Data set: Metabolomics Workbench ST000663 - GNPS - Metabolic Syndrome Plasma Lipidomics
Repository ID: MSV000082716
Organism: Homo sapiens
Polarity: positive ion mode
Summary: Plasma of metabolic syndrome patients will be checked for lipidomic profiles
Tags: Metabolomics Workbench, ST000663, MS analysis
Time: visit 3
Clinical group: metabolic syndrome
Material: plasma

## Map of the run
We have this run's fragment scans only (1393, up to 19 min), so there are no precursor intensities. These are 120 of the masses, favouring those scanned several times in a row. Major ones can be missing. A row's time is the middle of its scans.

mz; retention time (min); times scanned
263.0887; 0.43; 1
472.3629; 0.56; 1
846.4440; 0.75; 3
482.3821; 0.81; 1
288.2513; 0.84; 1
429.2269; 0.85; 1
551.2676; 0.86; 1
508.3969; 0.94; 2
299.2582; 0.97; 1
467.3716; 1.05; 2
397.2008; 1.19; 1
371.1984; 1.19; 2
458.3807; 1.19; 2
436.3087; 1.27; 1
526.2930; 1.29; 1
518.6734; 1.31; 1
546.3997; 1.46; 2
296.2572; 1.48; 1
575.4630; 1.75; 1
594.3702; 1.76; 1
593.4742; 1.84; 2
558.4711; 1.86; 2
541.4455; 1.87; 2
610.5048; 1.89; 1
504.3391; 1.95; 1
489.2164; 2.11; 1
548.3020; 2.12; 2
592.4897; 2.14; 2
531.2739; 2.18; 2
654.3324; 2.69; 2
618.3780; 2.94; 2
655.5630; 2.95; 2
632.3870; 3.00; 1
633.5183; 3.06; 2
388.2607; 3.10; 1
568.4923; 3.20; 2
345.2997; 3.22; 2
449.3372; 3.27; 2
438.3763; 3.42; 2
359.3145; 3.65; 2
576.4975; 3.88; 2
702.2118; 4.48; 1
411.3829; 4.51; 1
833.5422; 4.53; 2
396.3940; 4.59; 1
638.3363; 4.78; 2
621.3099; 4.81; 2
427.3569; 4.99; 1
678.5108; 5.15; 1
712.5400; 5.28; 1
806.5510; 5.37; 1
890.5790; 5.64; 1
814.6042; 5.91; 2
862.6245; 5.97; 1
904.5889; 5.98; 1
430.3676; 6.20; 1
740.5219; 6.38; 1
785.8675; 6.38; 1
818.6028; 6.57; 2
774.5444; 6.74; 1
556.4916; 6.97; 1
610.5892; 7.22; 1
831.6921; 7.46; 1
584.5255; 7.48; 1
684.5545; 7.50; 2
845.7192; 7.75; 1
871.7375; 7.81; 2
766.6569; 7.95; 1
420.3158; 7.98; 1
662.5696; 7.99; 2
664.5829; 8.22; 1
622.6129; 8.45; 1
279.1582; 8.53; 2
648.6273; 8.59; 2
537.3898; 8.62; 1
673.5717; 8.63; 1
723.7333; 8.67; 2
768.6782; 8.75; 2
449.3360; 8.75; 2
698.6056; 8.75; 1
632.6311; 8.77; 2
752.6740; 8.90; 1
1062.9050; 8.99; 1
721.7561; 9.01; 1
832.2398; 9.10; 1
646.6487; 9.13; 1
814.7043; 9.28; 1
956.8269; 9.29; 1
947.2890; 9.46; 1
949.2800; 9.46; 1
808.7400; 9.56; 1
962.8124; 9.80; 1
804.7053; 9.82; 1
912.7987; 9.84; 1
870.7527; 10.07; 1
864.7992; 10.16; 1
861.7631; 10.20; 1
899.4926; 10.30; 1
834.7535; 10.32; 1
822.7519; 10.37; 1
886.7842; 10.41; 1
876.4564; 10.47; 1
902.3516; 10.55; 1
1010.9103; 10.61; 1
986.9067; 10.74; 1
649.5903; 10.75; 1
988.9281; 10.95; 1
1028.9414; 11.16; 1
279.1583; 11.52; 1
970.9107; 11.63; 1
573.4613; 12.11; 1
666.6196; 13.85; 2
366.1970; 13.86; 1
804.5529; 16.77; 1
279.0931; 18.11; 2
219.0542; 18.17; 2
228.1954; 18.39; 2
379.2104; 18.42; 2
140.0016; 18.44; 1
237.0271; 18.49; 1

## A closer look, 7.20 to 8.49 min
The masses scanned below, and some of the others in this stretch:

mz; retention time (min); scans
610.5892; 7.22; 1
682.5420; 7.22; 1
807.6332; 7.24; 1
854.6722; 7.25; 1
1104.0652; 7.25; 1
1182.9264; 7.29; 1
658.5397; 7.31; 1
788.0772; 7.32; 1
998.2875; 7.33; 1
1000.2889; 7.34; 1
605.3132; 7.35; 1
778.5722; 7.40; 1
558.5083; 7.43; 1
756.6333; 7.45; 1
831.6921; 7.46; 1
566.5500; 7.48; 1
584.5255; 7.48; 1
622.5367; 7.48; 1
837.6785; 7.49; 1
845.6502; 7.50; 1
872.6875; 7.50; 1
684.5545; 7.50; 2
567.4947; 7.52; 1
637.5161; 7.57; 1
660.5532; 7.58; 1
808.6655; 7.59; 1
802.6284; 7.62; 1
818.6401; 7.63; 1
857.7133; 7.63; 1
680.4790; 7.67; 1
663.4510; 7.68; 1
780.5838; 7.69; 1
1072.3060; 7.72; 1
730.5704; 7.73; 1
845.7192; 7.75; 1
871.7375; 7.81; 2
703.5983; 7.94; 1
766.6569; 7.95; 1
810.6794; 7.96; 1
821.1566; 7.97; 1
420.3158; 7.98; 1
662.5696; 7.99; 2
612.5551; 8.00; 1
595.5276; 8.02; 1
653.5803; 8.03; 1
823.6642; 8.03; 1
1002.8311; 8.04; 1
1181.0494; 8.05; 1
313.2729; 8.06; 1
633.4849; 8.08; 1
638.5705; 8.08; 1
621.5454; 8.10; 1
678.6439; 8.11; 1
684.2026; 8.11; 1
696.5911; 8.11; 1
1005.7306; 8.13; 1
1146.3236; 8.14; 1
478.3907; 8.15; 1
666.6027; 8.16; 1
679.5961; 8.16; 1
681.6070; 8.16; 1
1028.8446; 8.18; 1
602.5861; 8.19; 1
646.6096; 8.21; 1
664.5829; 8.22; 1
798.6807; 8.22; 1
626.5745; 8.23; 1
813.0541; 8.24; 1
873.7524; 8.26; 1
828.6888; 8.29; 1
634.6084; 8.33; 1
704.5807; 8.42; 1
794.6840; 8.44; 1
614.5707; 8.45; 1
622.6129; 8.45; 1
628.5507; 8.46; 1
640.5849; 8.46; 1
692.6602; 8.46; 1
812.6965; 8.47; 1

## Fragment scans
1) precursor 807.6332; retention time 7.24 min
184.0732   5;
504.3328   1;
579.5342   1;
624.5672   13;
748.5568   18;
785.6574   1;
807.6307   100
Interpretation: Lipid SM 40:2;O2 (C45H89N2O6P, [M+Na]+); chains and positions are not fixed.
Peak formulas, by exact mass: 807.6307: C45H89N2NaO6P+ (precursor); 748.5568: C42H80NNaO6P+ loss of C3H9N

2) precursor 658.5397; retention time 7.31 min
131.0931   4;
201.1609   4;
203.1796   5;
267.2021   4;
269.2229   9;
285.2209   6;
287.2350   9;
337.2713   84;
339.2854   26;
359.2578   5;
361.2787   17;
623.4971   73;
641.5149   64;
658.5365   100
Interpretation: The ion is C41H72NO5+.
Peak formulas, by exact mass: 658.5365: C41H72NO5+ (precursor); 641.5149: C41H69O5+ loss of NH3; 361.2787: C26H35N+•; 359.2578: C23H35O3+; 337.2713: C21H37O3+; 287.2350: C20H31O+; 285.2209: C20H29O+; 203.1796: C15H23+

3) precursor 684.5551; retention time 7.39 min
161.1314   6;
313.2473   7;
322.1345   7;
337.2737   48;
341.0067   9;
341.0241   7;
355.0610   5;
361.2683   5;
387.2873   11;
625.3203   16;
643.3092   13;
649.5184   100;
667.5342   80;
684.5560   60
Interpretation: Fragments are those of a diacylglycerol. Mass fits DG 18:2_22:5, C43H70O5, as [M+NH4]+.
Peak formulas, by exact mass: 684.5560: C43H74NO5+ (precursor); 667.5342: C43H71O5+ loss of NH3; 649.5184: C43H69O4+ loss of H2O + NH3; 387.2873: C25H39O3+; 337.2737: C21H37O3+; 161.1314: C12H17+

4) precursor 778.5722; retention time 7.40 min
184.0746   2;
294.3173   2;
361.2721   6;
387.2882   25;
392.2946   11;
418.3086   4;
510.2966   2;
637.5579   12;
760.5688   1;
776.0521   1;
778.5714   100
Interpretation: The ion is C45H81NO7P+. Likely class: Glycerophospholipids.
Peak formulas, by exact mass: 778.5714: C45H81NO7P+ (precursor); 760.5688: C45H79NO6P+ loss of H2O; 637.5579: C43H73O3+; 510.2966: C27H45NO6P+; 387.2882: C25H39O3+; 361.2721: C23H37O3+; 294.3173: C20H40N+

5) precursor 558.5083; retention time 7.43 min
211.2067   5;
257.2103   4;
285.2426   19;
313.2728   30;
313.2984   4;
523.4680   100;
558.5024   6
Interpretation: Level 3: DG 14:0_16:0 | C33H64O5 | [M+NH4]+.
Peak formulas, by exact mass: 313.2728: C19H37O3+; 285.2426: C17H33O3+; 257.2103: C15H29O3+; 211.2067: C14H27O+

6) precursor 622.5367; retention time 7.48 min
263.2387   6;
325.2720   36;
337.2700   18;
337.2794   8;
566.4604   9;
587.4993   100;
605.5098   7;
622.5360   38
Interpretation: Best ion formula, uncertain: C38H72NO5+.
Peak formulas, by exact mass: 622.5360: C38H72NO5+ (precursor); 605.5098: C38H69O5+ loss of NH3; 587.4993: C38H67O4+ loss of H2O + NH3; 325.2720: C20H37O3+; 263.2387: C18H31O+

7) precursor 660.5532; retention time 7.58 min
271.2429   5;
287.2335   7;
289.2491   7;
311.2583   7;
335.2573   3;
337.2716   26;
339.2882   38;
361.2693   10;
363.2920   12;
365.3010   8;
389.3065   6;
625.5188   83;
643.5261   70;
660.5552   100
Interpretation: C41H74NO5+; most likely C41H70O5 as [M+NH4]+. No structure assigned. Likely class: Glycerolipids.
Peak formulas, by exact mass: 660.5552: C41H74NO5+ (precursor); 643.5261: C41H71O5+ loss of NH3; 625.5188: C41H69O4+ loss of H2O + NH3; 389.3065: C25H41O3+; 339.2882: C21H39O3+; 337.2716: C21H37O3+; 335.2573: C21H35O3+; 311.2583: C19H35O3+; 271.2429: C20H31+

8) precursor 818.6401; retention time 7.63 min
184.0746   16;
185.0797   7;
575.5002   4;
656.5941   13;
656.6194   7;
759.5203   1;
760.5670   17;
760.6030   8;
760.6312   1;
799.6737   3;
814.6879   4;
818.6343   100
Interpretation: Best ion formula, uncertain: C47H90NNaO6P+. This ion alone may not settle the call.
Peak formulas, by exact mass: 818.6343: C47H90NNaO6P+ (precursor); 760.6312: C45H88NNaO4P+ loss of C2H2O2; 760.5670: C43H80NNaO6P+ loss of C4H10

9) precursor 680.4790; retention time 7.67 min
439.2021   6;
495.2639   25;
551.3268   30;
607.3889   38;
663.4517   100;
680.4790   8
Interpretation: [M+NH4]+ of C42H63O4P; probably Tris(2,4-di-tert-butylphenyl)phosphate, CC(C)(C)c1ccc(OP(=O)(Oc2ccc(C(C)(C)C)cc2C(C)(C)C)Oc2ccc(C(C)(C)C)cc2C(C)(C)C)c(C(C)(C)C)c1 or a near isomer. Likely class: Organic phosphoric acids and derivatives.
Peak formulas, by exact mass: 680.4790: C42H67NO4P+ (precursor); 663.4517: C42H64O4P+ loss of NH3; 607.3889: C38H56O4P+ loss of C4H11N; 551.3268: C34H48O4P+; 495.2639: C30H40O4P+; 439.2021: C26H32O4P+
Structure candidates for C42H63O4P [M+NH4]+, most likely first: Tris(2,4-di-tert-butylphenyl)phosphate, CC(C)(C)c1ccc(OP(=O)(Oc2ccc(C(C)(C)C)cc2C(C)(C)C)Oc2ccc(C(C)(C)C)cc2C(C)(C)C)c(C(C)(C)C)c1 0.39; tris(3,5-ditert-butylphenyl) phosphate, CC(C)(C)c1cc(OP(=O)(Oc2cc(C(C)(C)C)cc(C(C)(C)C)c2)Oc2cc(C(C)(C)C)cc(C(C)(C)C)c2)cc(C(C)(C)C)c1 0.04; something else 0.57

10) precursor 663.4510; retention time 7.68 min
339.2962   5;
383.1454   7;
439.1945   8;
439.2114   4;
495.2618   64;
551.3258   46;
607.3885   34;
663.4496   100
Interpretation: Appears at about the same time as scan 9, and the two masses fit one molecule, C42H63O4P, as [M+NH4]+ there and [M+H]+ here. [M+H]+, C42H63O4P, CC(C)(C)c1ccc(OP(=O)(Oc2ccc(C(C)(C)C)cc2C(C)(C)C)Oc2ccc(C(C)(C)C)cc2C(C)(C)C)c(C(C)(C)C)c1, Tris(2,4-di-tert-butylphenyl)phosphate [level 2].
Peak formulas, by exact mass: 663.4496: C42H64O4P+ (precursor); 607.3885: C38H56O4P+ loss of C4H8; 551.3258: C34H48O4P+

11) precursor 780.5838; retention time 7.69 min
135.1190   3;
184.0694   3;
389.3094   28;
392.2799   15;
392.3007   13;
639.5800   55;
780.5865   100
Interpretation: Best ion formula, uncertain: C45H83NO7P+. A better scan would help confirm this.

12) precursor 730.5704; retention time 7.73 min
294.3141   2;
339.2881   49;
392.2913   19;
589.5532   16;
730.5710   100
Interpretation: Tentatively the lipid PE O-36:2 (C41H80NO7P, [M+H]+).
Peak formulas, by exact mass: 730.5710: C41H81NO7P+ (precursor); 589.5532: C39H73O3+; 392.2913: C20H43NO4P+; 339.2881: C21H39O3+; 294.3141: C20H40N+

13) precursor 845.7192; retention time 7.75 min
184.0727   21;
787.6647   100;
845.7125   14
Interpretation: Best ion formula, uncertain: C48H97N2O9+. This ion alone may not settle the call.
Peak formulas, by exact mass: 845.7125: C48H97N2O9+ (precursor); 787.6647: C46H91O9+ loss of C2H6N2

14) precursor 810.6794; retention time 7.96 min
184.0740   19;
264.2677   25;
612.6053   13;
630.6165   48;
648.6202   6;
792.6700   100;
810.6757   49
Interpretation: Tentatively the lipid HexCer 42:2;O2 (C48H91NO8, [M+H]+).
Peak formulas, by exact mass: 810.6757: C48H92NO8+ (precursor); 792.6700: C48H90NO7+ loss of H2O; 630.6165: C42H80NO2+; 264.2677: C18H34N+

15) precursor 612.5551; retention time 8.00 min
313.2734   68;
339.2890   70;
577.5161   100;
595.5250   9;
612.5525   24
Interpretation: DG 16:0_18:1, C37H70O5, [M+NH4]+; diacylglycerol by its class-specific fragments. Chain lengths come from the fragments; sn-positions and double-bond positions are open.
Peak formulas, by exact mass: 612.5525: C37H74NO5+ (precursor); 577.5161: C37H69O4+ loss of H2O + NH3; 339.2890: C21H39O3+; 313.2734: C19H37O3+

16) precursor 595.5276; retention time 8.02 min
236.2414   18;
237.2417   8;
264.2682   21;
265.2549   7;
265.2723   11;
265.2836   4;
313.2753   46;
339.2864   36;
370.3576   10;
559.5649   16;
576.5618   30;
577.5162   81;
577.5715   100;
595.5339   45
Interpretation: Appears at about the same time as scan 15, and the two masses fit one molecule, C37H70O5, as [M+NH4]+ there and [M+H]+ here. The ion is then C37H71O5+.

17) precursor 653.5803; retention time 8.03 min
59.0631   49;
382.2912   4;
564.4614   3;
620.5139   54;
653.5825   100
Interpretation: The ion is C39H77N2O5+. This ion alone may not settle the call. Some main peaks are unassigned, so the spectrum may be mixed.

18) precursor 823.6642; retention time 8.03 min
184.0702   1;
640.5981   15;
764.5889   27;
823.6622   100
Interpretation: C46H93N2NaO6P+; most likely C46H93N2O6P as [M+Na]+. No structure assigned.
Peak formulas, by exact mass: 823.6622: C46H93N2NaO6P+ (precursor); 764.5889: C43H84NNaO6P+ loss of C3H9N

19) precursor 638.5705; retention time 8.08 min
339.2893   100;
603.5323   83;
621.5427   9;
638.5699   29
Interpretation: DG 18:1_18:1, C39H72O5, [M+NH4]+; diacylglycerol by its class-specific fragments.
Peak formulas, by exact mass: 638.5699: C39H76NO5+ (precursor); 621.5427: C39H73O5+ loss of NH3; 603.5323: C39H71O4+ loss of H2O + NH3; 339.2893: C21H39O3+

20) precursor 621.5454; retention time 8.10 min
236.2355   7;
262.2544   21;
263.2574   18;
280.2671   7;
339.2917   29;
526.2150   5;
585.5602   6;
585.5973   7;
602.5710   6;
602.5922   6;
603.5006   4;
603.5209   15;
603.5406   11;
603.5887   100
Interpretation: Elutes with scan 19, and the two masses fit one molecule, C39H72O5, as [M+NH4]+ there and [M+H]+ here. So this ion is probably C39H73O5+.

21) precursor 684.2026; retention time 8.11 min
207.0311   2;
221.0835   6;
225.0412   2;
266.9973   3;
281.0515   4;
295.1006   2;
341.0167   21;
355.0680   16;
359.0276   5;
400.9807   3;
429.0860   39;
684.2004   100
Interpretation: Likely siloxane background ion.

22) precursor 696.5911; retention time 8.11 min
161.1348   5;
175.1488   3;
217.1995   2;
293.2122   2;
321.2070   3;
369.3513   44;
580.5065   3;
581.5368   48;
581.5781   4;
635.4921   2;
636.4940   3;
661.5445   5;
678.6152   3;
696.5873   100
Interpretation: Best ion formula, uncertain: C45H78NO4+.
Peak formulas, by exact mass: 696.5873: C45H78NO4+ (precursor); 580.5065: C39H66NO2+; 369.3513: C27H45+; 321.2070: C19H29O4+; 293.2122: C18H29O3+; 175.1488: C13H19+

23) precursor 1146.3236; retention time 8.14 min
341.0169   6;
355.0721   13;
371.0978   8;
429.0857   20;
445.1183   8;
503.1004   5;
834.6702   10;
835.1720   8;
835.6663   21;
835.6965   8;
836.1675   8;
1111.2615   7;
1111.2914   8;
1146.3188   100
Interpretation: Likely siloxane background ion. A better scan would help confirm this.

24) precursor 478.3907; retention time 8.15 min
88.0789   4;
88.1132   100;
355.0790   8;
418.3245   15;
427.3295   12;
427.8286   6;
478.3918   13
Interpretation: Best ion formula, uncertain: C29H52NO4+. A better scan would help confirm this.
Peak formulas, by exact mass: 478.3918: C29H52NO4+ (precursor); 88.1132: C5H14N+

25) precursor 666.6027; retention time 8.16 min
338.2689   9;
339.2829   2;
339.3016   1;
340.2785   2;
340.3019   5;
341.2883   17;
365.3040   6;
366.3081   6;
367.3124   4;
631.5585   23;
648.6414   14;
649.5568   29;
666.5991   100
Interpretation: The ion is C41H80NO5+.

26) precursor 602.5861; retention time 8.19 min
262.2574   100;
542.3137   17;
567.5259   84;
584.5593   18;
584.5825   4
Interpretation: The ion is C40H76NO2+. A better scan would help confirm this.

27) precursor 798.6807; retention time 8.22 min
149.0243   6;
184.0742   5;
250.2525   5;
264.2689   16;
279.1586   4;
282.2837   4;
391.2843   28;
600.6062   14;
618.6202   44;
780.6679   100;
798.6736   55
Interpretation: Formula only (level 4): C47H91NO8, [M+H]+.
Peak formulas, by exact mass: 798.6736: C47H92NO8+ (precursor); 780.6679: C47H90NO7+ loss of H2O; 618.6202: C41H80NO2+; 600.6062: C41H78NO+; 391.2843: C24H39O4+; 279.1586: C16H23O4+; 264.2689: C18H34N+; 250.2525: C17H32N+; 149.0243: C8H5O3+

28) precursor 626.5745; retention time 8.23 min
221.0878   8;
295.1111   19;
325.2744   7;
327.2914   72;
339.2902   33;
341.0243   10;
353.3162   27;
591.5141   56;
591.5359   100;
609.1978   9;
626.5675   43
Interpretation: C38H76NO5+; most likely C38H72O5 as [M+NH4]+. No structure assigned. Likely class: Glycerolipids.
Peak formulas, by exact mass: 626.5675: C38H76NO5+ (precursor); 591.5359: C38H71O4+ loss of H2O + NH3; 339.2902: C21H39O3+; 327.2914: C20H39O3+; 325.2744: C20H37O3+

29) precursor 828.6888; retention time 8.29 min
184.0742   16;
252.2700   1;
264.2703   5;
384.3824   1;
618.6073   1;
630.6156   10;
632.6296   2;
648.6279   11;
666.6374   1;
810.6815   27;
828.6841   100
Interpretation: [M+H]+ of HexCer 42:1;O3, C48H93NO9; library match, given at the level the spectrum supports.
Peak formulas, by exact mass: 828.6841: C48H94NO9+ (precursor); 810.6815: C48H92NO8+ loss of H2O; 630.6156: C42H80NO2+; 264.2703: C18H34N+; 252.2700: C17H34N+

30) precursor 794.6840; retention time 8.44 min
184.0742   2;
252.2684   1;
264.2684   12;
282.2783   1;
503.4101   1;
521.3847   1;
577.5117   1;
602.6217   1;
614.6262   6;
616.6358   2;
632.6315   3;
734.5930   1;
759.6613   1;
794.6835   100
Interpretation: C48H92NO7+; most likely C48H93NO8 as [M+H-H2O]+. No structure assigned. Likely class: Sphingolipids.
Peak formulas, by exact mass: 794.6835: C48H92NO7+ (precursor); 632.6315: C42H82NO2+; 616.6358: C42H82NO+; 614.6262: C42H80NO+; 602.6217: C41H80NO+; 282.2783: C18H36NO+; 264.2684: C18H34N+; 252.2684: C17H34N+

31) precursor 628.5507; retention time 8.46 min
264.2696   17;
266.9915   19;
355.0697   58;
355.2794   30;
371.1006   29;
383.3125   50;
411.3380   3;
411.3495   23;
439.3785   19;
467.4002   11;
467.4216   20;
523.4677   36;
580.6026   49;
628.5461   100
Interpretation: The ion is C37H74NO6+. A better scan would help confirm this.

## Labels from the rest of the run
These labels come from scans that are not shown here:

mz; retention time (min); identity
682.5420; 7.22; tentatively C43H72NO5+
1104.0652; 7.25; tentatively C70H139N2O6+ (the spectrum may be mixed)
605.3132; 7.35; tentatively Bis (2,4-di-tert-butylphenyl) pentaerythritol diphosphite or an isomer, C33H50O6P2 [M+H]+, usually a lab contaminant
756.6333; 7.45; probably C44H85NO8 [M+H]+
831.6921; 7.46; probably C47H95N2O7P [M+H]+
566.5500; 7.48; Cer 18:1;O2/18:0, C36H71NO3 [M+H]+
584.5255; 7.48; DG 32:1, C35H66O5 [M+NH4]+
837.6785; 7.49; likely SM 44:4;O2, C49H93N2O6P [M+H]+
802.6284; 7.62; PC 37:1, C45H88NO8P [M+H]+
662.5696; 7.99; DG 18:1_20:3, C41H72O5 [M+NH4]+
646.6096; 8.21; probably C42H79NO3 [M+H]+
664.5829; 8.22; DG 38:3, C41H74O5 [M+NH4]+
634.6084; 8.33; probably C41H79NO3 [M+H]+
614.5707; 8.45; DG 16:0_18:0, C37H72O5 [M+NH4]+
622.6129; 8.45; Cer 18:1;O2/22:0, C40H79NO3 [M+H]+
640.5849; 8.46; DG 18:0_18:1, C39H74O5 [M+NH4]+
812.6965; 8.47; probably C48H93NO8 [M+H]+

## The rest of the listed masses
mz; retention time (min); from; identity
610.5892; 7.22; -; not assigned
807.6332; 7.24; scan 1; SM 40:2;O2, C45H89N2O6P [M+Na]+
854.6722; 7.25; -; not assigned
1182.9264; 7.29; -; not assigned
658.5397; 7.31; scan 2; C41H72NO5+
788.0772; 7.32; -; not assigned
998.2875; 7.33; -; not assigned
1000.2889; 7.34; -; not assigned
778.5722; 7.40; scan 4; C45H81NO7P+
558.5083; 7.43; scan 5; DG 14:0_16:0, C33H64O5 [M+NH4]+
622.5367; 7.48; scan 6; tentatively C38H72NO5+
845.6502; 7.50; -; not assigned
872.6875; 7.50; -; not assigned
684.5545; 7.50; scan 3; DG 18:2_22:5, C43H70O5 [M+NH4]+
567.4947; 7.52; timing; probably [M+H]+ of the molecule that gives 584.5255 (DG 32:1)
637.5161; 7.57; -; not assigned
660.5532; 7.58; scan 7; probably C41H70O5 [M+NH4]+
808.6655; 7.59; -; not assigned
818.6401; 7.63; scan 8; tentatively C47H90NNaO6P+
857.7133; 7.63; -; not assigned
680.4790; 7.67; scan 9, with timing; probably [M+NH4]+ of the molecule that gives 663.4510 (putatively Tris(2,4-di-tert-butylphenyl)phosphate), usually a lab contaminant
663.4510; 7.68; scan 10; putatively Tris(2,4-di-tert-butylphenyl)phosphate, C42H63O4P [M+H]+, usually a lab contaminant
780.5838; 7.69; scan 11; tentatively C45H83NO7P+
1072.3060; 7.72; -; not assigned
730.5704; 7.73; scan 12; tentatively PE O-36:2, C41H80NO7P [M+H]+
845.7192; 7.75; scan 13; tentatively C48H97N2O9+
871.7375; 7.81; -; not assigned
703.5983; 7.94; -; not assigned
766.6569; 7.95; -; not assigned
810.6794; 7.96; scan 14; tentatively HexCer 42:2;O2, C48H91NO8 [M+H]+
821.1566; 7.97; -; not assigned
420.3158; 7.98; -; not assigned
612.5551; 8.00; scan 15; DG 16:0_18:1, C37H70O5 [M+NH4]+
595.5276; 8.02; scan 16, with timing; probably [M+H]+ of the molecule that gives 612.5551 (DG 16:0_18:1)
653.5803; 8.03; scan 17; probably C39H77N2O5+ (the spectrum may be mixed)
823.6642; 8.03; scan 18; probably C46H93N2O6P [M+Na]+
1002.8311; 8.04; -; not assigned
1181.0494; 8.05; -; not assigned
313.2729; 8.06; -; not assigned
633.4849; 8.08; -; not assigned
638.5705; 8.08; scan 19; DG 18:1_18:1, C39H72O5 [M+NH4]+
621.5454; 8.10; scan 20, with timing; probably [M+H]+ of the molecule that gives 638.5705 (DG 18:1_18:1)
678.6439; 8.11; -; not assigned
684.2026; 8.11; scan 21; probably a siloxane background ion
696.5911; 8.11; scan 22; tentatively C45H78NO4+
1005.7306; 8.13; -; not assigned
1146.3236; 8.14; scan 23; probably a siloxane background ion
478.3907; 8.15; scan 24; tentatively C29H52NO4+
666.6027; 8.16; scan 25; probably C41H80NO5+
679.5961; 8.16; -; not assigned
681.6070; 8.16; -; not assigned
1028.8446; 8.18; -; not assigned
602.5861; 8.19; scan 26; probably C40H76NO2+
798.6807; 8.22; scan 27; probably C47H91NO8 [M+H]+
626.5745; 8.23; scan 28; probably C38H72O5 [M+NH4]+
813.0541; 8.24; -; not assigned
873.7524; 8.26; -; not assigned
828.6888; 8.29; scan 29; putatively HexCer 42:1;O3, C48H93NO9 [M+H]+
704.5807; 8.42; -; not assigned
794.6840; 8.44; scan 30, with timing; probably [M+H-H2O]+ of the molecule that gives 812.6965 (C48H93NO8)
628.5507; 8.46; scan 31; probably C37H74NO6+
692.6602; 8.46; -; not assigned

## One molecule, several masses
- At 7.48 min, 2 masses probably come from one molecule, DG 32:1 (C35H66O5): 584.5255 [M+NH4]+ and 567.4947 [M+H]+.
- At 7.68 min, 2 masses probably come from one molecule, putatively Tris(2,4-di-tert-butylphenyl)phosphate (C42H63O4P), usually a lab contaminant: 663.4510 [M+H]+ and 680.4790 [M+NH4]+.
- At 8.00 min, 2 masses probably come from one molecule, DG 16:0_18:1 (C37H70O5): 612.5551 [M+NH4]+ and 595.5276 [M+H]+.
- At 8.08 min, 2 masses probably come from one molecule, DG 18:1_18:1 (C39H72O5): 638.5705 [M+NH4]+ and 621.5454 [M+H]+.
- At 8.47 min, 2 masses probably come from one molecule, C48H93NO8: 812.6965 [M+H]+ and 794.6840 [M+H-H2O]+.